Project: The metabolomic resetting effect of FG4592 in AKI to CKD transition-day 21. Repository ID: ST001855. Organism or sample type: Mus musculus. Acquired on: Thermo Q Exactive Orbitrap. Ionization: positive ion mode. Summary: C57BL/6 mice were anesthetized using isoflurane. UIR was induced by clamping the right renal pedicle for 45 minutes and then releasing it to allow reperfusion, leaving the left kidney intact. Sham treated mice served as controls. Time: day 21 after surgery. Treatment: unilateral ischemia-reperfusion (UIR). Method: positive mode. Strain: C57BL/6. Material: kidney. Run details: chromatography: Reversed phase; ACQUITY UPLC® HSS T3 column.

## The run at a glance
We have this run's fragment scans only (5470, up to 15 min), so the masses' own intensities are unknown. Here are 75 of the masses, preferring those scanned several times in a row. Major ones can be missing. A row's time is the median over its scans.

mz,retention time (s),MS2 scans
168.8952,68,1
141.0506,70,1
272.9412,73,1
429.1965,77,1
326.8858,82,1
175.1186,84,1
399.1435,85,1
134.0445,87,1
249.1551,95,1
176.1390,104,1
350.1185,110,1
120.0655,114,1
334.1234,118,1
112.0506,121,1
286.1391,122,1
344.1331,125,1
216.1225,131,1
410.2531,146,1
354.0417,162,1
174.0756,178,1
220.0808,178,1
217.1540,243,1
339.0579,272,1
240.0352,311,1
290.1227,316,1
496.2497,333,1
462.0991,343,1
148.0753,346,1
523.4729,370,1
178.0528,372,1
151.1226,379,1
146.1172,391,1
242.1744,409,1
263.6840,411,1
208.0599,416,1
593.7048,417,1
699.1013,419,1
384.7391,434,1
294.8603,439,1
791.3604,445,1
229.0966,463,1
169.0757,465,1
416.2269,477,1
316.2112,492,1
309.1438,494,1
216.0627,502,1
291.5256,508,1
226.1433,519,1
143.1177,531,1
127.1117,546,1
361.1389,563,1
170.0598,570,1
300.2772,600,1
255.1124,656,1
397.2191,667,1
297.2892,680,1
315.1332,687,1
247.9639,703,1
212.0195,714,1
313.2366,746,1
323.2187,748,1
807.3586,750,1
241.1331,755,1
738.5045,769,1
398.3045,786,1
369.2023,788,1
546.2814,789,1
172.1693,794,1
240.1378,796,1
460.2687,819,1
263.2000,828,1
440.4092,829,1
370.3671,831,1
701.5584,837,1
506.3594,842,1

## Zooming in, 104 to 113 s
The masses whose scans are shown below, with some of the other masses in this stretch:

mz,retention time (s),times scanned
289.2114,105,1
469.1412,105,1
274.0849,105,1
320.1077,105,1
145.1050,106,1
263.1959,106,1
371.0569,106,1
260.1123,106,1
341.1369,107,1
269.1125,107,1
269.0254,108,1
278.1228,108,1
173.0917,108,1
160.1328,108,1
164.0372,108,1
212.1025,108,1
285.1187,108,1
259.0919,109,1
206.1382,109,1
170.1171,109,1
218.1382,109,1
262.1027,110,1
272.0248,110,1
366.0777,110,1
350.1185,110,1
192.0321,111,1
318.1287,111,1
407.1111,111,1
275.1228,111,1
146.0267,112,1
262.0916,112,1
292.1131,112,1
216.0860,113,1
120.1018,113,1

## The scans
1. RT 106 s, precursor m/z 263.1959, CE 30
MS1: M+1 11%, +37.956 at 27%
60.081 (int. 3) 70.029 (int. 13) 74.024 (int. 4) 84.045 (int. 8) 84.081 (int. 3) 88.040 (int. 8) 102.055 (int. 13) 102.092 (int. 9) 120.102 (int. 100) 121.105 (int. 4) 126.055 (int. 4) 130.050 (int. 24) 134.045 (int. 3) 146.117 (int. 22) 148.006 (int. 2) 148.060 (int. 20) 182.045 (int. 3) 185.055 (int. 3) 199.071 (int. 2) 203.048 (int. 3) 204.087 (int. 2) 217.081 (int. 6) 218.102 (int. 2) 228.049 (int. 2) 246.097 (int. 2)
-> Ion formula C12H27N2O4+; adduct and structure open. This scan alone may not settle the call. Confidence 0.98.
Peaks: 70.029 C3H4NO+; 74.024 C2H4NO2+; 84.045 C4H6NO+; 88.040 C3H6NO2+; 102.055 C4H8NO2+; 102.092 C5H12NO+; 120.102 C5H14NO2+; 126.055 C6H8NO2+; 130.050 C5H8NO3+; 146.117 C7H16NO2+; 148.060 C5H10NO4+
Chance of each structure for C6H13NO2 [2M+H]+: 0.20 Alanine betaine, CC(C(=O)[O-])[N+](C)(C)C; 0.07 Leucine, CC(C)CC(N)C(=O)O; 0.04 Beta-alanine betaine, C[N+](C)(C)CCC(=O)[O-]; 0.69 other

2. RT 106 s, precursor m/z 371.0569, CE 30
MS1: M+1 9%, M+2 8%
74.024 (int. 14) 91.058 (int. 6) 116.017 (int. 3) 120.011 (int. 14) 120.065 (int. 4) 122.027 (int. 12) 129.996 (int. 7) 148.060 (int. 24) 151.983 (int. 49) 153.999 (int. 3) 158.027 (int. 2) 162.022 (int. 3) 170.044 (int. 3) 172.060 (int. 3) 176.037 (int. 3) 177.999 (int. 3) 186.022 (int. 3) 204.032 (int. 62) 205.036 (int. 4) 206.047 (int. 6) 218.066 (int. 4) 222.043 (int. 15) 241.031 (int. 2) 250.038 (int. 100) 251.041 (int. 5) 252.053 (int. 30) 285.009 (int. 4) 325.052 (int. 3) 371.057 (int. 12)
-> Level 3: related to the [M+H]+ ion of a known compound, CC(NC(CSSCC(N)C(=O)O)C(=O)O)C(=O)O, with +C2H2O2 (+58.0055 Da). Likely C11H18N2O8S2, observed as [M+H]+. The link is tentative.
Peaks: 74.024 C2H4NO2+; 120.011 C3H6NO2S+; 122.027 C3H8NO2S+; 148.060 C5H10NO4+; 158.027 C6H8NO2S+; 172.060 C7H10NO4+; 204.032 C7H10NO4S+; 218.066 C8H12NO6+; 250.038 C8H12NO6S+; 252.053 C8H14NO6S+; 325.052 C10H17N2O6S2+ loss of CH2O2; 371.057 C11H19N2O8S2+ (precursor)

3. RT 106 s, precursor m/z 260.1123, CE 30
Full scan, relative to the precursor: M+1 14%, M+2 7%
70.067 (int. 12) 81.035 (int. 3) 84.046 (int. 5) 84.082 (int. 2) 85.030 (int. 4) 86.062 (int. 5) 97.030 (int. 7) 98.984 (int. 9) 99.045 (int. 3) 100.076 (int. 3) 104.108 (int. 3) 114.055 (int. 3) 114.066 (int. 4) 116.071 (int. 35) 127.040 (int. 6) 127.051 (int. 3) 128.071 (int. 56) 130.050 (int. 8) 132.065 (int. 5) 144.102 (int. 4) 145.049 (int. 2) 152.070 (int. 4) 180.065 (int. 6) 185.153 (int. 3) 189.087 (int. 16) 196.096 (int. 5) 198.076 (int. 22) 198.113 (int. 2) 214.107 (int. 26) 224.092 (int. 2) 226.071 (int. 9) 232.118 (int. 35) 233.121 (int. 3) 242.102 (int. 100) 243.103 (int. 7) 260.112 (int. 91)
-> Ion formula C11H18NO6+; adduct and structure open. Confidence 1.00.
Peaks: 116.071 C5H10NO2+; 127.040 C6H7O3+; 128.071 C6H10NO2+; 130.050 C5H8NO3+; 132.065 C5H10NO3+; 180.065 C9H10NO3+; 196.096 C10H14NO3+ loss of CH2O2 + H2O; 198.076 C9H12NO4+ loss of C2H6O2; 214.107 C10H16NO4+ loss of CH2O2; 226.071 C10H12NO5+; 232.118 C10H18NO5+ loss of CO; 242.102 C11H16NO5+ loss of H2O; 260.112 C11H18NO6+ (precursor)

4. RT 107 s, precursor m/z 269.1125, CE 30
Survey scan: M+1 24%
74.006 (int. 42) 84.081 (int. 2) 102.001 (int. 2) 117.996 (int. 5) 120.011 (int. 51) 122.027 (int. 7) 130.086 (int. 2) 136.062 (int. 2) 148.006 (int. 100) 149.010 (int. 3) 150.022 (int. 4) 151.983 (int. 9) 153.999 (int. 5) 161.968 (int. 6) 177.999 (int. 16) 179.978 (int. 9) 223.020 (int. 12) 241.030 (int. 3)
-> Ion formula C12H17N2O5+; adduct and structure open. This scan alone may not settle the call. Much of the strong signal is not assigned to this ion.

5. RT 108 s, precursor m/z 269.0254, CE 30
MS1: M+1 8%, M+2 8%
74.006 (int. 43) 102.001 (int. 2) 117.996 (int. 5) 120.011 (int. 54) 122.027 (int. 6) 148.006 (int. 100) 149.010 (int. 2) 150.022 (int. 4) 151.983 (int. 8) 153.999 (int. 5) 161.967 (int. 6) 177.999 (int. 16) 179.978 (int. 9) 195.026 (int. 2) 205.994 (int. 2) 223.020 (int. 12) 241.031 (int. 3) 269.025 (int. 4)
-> Likely formula C7H12N2O5S2 ([M+H]+, ion C7H13N2O5S2+). Confidence 1.00.
Peaks: 74.006 C2H4NS+; 117.996 C3H4NO2S+; 120.011 C3H6NO2S+; 122.027 C3H8NO2S+; 148.006 C4H6NO3S+; 151.983 C3H6NO2S2+; 153.999 C3H8NO2S2+; 161.967 C4H4NO2S2+; 177.999 C5H8NO2S2+ loss of C2H5NO3; 179.978 C4H6NO3S2+ loss of C3H7NO2; 223.020 C6H11N2O3S2+ loss of CH2O2; 269.025 C7H13N2O5S2+ (precursor)
Chance of each structure for C7H12N2O5S2 [M+H]+: 0.16 NC(CSSCC(NC=O)C(=O)O)C(=O)O (in silico); 0.84 other

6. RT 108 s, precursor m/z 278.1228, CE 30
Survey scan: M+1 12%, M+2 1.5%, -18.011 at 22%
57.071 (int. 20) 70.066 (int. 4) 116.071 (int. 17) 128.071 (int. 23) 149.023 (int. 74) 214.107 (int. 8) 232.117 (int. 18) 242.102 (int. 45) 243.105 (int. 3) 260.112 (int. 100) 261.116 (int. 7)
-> Likely formula C11H19NO7 ([M+H]+, ion C11H20NO7+). Confidence 0.95.
Peaks: 57.071 C4H9+; 116.071 C5H10NO2+; 128.071 C6H10NO2+; 149.023 C8H5O3+; 214.107 C10H16NO4+ loss of CH2O2 + H2O; 232.117 C10H18NO5+ loss of CH2O2; 242.102 C11H16NO5+ loss of 2 H2O; 260.112 C11H18NO6+ loss of H2O
Chance of each structure for C11H19NO7 [M+H]+: 0.27 N-(1-Deoxy-1-fructosyl)proline, O=C(O)C1CCCN1CC1(O)OC(CO)C(O)C1O; 0.16 O=C(O)C1CCCN1CC1(O)OCC(O)C(O)C1O; 0.04 O=C(OCC1OC(O)C(O)C(O)C1O)C1CCCN1; 0.04 O=CC(O)C(O)C(O)C(O)CN1CCCC1C(=O)O (in silico); 0.49 other

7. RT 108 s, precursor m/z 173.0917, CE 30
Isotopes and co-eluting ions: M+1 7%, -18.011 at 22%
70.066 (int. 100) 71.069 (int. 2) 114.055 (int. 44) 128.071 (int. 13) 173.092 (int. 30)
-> Likely formula C7H12N2O3 ([M+H]+, ion C7H13N2O3+). Confidence 0.83.
Peaks: 70.066 C4H8N+; 114.055 C5H8NO2+ loss of C2H5NO; 128.071 C6H10NO2+ loss of CH3NO; 173.092 C7H13N2O3+ (precursor)
Chance of each structure for C7H12N2O3 [M+H]+: 0.26 Glycyl-L-proline, NCC(=O)N1CCCC1C(=O)O; 0.74 other

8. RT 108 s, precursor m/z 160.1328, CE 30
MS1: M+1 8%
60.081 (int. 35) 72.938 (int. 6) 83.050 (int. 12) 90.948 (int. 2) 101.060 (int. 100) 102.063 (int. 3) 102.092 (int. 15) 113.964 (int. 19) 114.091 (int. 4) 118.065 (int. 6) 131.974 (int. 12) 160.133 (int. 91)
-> Ion formula C8H18NO2+; adduct and structure open. Confidence 1.00.
Peaks: 60.081 C3H10N+; 83.050 C5H7O+; 101.060 C5H9O2+ loss of C3H9N; 102.092 C5H12NO+ loss of C3H6O; 160.133 C8H18NO2+ (precursor)

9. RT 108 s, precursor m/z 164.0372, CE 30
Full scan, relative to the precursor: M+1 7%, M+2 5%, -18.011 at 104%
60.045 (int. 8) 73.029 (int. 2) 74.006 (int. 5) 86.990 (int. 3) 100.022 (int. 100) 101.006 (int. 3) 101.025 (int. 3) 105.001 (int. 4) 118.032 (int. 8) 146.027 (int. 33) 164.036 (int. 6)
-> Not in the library, but it fragments like 3-hydroxypropionyl glycine (O=C(O)CNC(=O)CCO) offset by +15.9772 = +S -O. Formula C5H9NO3S, [M+H]+. The formula is firmer than the structure.
Peaks: 73.029 C3H5O2+ loss of C2H5NOS; 86.990 C3H3OS+ loss of C2H7NO2; 100.022 C4H6NS+ loss of CH2O2 + H2O; 101.006 C4H5OS+ loss of CH5NO2; 105.001 C3H5O2S+ loss of C2H5NO; 118.032 C4H8NOS+ loss of CH2O2; 146.027 C5H8NO2S+ loss of H2O; 164.036 C5H10NO3S+ (precursor)

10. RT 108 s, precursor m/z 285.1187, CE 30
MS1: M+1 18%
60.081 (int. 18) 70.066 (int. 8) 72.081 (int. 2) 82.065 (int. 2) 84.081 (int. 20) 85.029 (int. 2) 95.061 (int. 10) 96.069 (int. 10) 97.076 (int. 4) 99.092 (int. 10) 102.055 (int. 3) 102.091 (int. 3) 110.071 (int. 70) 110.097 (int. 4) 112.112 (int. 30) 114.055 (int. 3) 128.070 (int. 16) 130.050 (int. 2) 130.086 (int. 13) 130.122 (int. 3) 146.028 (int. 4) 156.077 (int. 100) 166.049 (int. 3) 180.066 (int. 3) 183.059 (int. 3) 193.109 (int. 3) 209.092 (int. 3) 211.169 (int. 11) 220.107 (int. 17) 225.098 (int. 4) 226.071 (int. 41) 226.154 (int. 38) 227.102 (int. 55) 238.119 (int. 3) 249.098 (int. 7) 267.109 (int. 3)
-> Likely formula C11H16N4O5 ([M+H]+, ion C11H17N4O5+). Confidence 0.79. Class: Carboxylic acids and derivatives.
Peaks: 60.081 C3H10N+; 70.066 C4H8N+; 84.081 C5H10N+; 95.061 C5H7N2+; 97.076 C5H9N2+; 99.092 C5H11N2+; 110.071 C5H8N3+; 110.097 C7H12N+; 112.112 C7H14N+; 128.070 C6H10NO2+; 130.086 C6H12NO2+; 156.077 C6H10N3O2+; 225.098 C9H13N4O3+ loss of C2H4O2; 226.071 C10H12NO5+ loss of CH5N3; 227.102 C10H15N2O4+ loss of CH2N2O; 249.098 C11H13N4O3+ loss of 2 H2O
Chance of each structure for C11H16N4O5 [M+H]+: 0.38 gamma-Glu-His, NC(CCC(=O)NC(Cc1cnc[nH]1)C(=O)O)C(=O)O; 0.04 Histidylglutamic acid, NC(Cc1c[nH]cn1)C(=O)NC(CCC(=O)O)C(=O)O; 0.58 other

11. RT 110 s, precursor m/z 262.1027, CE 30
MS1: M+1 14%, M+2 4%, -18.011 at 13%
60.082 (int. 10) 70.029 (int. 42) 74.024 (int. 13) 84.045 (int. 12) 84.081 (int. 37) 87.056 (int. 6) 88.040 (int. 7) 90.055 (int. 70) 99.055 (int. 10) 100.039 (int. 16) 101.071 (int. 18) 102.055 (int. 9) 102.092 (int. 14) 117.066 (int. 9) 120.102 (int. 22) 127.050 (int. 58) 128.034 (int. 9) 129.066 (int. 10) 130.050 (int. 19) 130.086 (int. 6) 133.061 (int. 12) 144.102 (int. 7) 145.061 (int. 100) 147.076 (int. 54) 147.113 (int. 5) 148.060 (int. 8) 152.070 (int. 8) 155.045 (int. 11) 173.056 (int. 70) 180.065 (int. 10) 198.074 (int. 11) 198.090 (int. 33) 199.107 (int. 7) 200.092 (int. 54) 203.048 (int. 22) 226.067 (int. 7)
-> Likely formula C9H15N3O6 ([M+H]+, ion C9H16N3O6+). Confidence 0.99.
Peaks: 60.082 C3H10N+; 70.029 C3H4NO+; 74.024 C2H4NO2+; 84.045 C4H6NO+; 84.081 C5H10N+; 87.056 C3H7N2O+; 88.040 C3H6NO2+; 90.055 C3H8NO2+; 99.055 C4H7N2O+; 100.039 C4H6NO2+; 101.071 C4H9N2O+; 102.055 C4H8NO2+; 102.092 C5H12NO+; 117.066 C4H9N2O2+; 120.102 C5H14NO2+; 127.050 C5H7N2O2+; 128.034 C5H6NO3+; 129.066 C5H9N2O2+; 130.050 C5H8NO3+; 130.086 C6H12NO2+; 133.061 C4H9N2O3+; 144.102 C7H14NO2+; 145.061 C5H9N2O3+; 147.076 C5H11N2O3+; 147.113 C6H15N2O2+; 148.060 C5H10NO4+; 152.070 C8H10NO2+; 155.045 C6H7N2O3+; 173.056 C6H9N2O4+ loss of C3H7NO2

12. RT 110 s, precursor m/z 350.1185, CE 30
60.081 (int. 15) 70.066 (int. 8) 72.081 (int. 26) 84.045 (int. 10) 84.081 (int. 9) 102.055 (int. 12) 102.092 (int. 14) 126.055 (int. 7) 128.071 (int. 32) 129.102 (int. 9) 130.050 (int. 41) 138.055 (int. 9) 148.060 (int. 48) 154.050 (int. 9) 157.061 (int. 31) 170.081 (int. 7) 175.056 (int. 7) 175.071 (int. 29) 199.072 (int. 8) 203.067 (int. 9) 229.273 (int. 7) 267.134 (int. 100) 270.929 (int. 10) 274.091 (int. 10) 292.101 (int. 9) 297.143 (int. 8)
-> Likely formula C12H19N3O9 ([M+H]+, ion C12H20N3O9+). Confidence 0.97.
Peaks: 60.081 C3H10N+; 70.066 C4H8N+; 72.081 C4H10N+; 84.045 C4H6NO+; 84.081 C5H10N+; 102.055 C4H8NO2+; 102.092 C5H12NO+; 126.055 C6H8NO2+; 128.071 C6H10NO2+; 129.102 C6H13N2O+; 130.050 C5H8NO3+; 138.055 C7H8NO2+; 148.060 C5H10NO4+; 154.050 C7H8NO3+; 157.061 C6H9N2O3+; 170.081 C8H12NO3+; 175.071 C6H11N2O4+; 199.072 C8H11N2O4+; 203.067 C7H11N2O5+; 274.091 C11H16NO7+ loss of CH4N2O2

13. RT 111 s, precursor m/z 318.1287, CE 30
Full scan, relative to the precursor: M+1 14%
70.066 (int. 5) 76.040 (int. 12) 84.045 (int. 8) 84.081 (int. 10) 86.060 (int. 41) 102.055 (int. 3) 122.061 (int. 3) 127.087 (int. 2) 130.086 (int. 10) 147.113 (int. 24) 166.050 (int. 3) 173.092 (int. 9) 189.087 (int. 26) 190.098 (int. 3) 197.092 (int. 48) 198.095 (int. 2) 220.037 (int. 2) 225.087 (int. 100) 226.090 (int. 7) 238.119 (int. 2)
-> Likely formula C12H19N3O7 ([M+H]+, ion C12H20N3O7+). Confidence 0.90.
Peaks: 70.066 C4H8N+; 76.040 C2H6NO2+; 84.045 C4H6NO+; 84.081 C5H10N+; 86.060 C4H8NO+; 130.086 C6H12NO2+; 147.113 C6H15N2O2+; 173.092 C7H13N2O3+; 189.087 C7H13N2O4+; 197.092 C9H13N2O3+; 225.087 C10H13N2O4+ loss of C2H7NO3
Chance of each structure for C12H19N3O7 [M+H]+: 0.07 NC(CCC(=O)O)C(=O)N1CCC(O)C1C(=O)NCC(=O)O (in silico); 0.06 NC(CCC(=O)O)C(=O)N1CC(O)CC1C(=O)NCC(=O)O (in silico); 0.87 other

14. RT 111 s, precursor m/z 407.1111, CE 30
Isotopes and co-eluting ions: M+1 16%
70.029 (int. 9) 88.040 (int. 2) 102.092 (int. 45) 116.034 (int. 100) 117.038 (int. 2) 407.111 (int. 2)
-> Candidate ion formulas, none certain: C15H23N2O9S+, score 0.88. The first would be C15H22N2O9S as [M+H]+. If C15H23N2O9S+: fragment formulas: 116.034 C4H6NO3+, 102.092 C5H12NO+, 70.029 C3H4NO+.

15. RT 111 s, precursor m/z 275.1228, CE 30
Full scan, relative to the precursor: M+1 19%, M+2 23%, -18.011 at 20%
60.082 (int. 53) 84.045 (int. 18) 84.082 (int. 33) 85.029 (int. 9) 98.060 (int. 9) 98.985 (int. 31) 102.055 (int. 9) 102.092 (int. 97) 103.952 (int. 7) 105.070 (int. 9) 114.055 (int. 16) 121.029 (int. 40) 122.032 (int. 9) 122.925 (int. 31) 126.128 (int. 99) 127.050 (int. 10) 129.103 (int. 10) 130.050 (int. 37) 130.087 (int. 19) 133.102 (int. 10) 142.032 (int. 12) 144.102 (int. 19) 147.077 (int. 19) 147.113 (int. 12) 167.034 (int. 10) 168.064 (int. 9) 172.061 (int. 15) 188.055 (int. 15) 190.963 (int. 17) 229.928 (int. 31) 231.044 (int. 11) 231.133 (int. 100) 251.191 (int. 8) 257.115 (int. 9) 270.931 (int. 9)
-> Neutral losses: CO2 to 231.133. By mass alone: 172.061 C7H10NO4+, 147.113 C6H15N2O2+, 147.077 C5H11N2O3+, 144.102 C7H14NO2+, 130.087 C6H12NO2+, 130.050 C5H8NO3+, 127.050 C5H7N2O2+, 114.055 C5H8NO2+, 105.070 C8H9+, 102.092 C5H12NO+, 102.055 C4H8NO2+, 98.060 C5H8NO+, 84.045 C4H6NO+.

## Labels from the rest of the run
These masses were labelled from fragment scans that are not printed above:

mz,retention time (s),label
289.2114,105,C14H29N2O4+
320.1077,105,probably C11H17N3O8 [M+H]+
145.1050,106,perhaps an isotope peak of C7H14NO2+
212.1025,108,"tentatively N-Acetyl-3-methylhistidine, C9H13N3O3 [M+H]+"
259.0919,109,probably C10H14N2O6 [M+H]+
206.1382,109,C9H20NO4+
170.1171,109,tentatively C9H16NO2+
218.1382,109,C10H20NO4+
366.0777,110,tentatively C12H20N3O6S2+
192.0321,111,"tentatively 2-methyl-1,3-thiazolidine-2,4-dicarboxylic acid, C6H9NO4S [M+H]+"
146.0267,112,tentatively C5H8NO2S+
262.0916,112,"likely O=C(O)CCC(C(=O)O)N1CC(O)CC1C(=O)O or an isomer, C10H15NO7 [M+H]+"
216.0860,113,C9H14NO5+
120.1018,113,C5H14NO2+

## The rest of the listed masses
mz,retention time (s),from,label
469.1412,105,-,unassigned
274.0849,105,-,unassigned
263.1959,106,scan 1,probably C12H27N2O4+
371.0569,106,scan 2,probably C11H18N2O8S2 [M+H]+
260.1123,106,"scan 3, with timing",probably [M+H-H2O]+ of the molecule that gives 278.1228 (C11H19NO7)
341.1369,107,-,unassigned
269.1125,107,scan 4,probably C12H17N2O5+ (the spectrum may be mixed)
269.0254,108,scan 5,probably C7H12N2O5S2 [M+H]+
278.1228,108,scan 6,probably C11H19NO7 [M+H]+
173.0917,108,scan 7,probably C7H12N2O3 [M+H]+
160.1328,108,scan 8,C8H18NO2+
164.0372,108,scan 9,probably C5H9NO3S [M+H]+
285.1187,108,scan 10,probably C11H16N4O5 [M+H]+
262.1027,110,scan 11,probably C9H15N3O6 [M+H]+
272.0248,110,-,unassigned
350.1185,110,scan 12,probably C12H19N3O9 [M+H]+
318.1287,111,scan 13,probably C12H19N3O7 [M+H]+
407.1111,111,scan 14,unassigned
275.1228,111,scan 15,unassigned
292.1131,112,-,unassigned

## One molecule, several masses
- At 108 s, 2 masses probably come from one molecule, C11H19NO7: 278.1228 [M+H]+ and 260.1123 [M+H-H2O]+.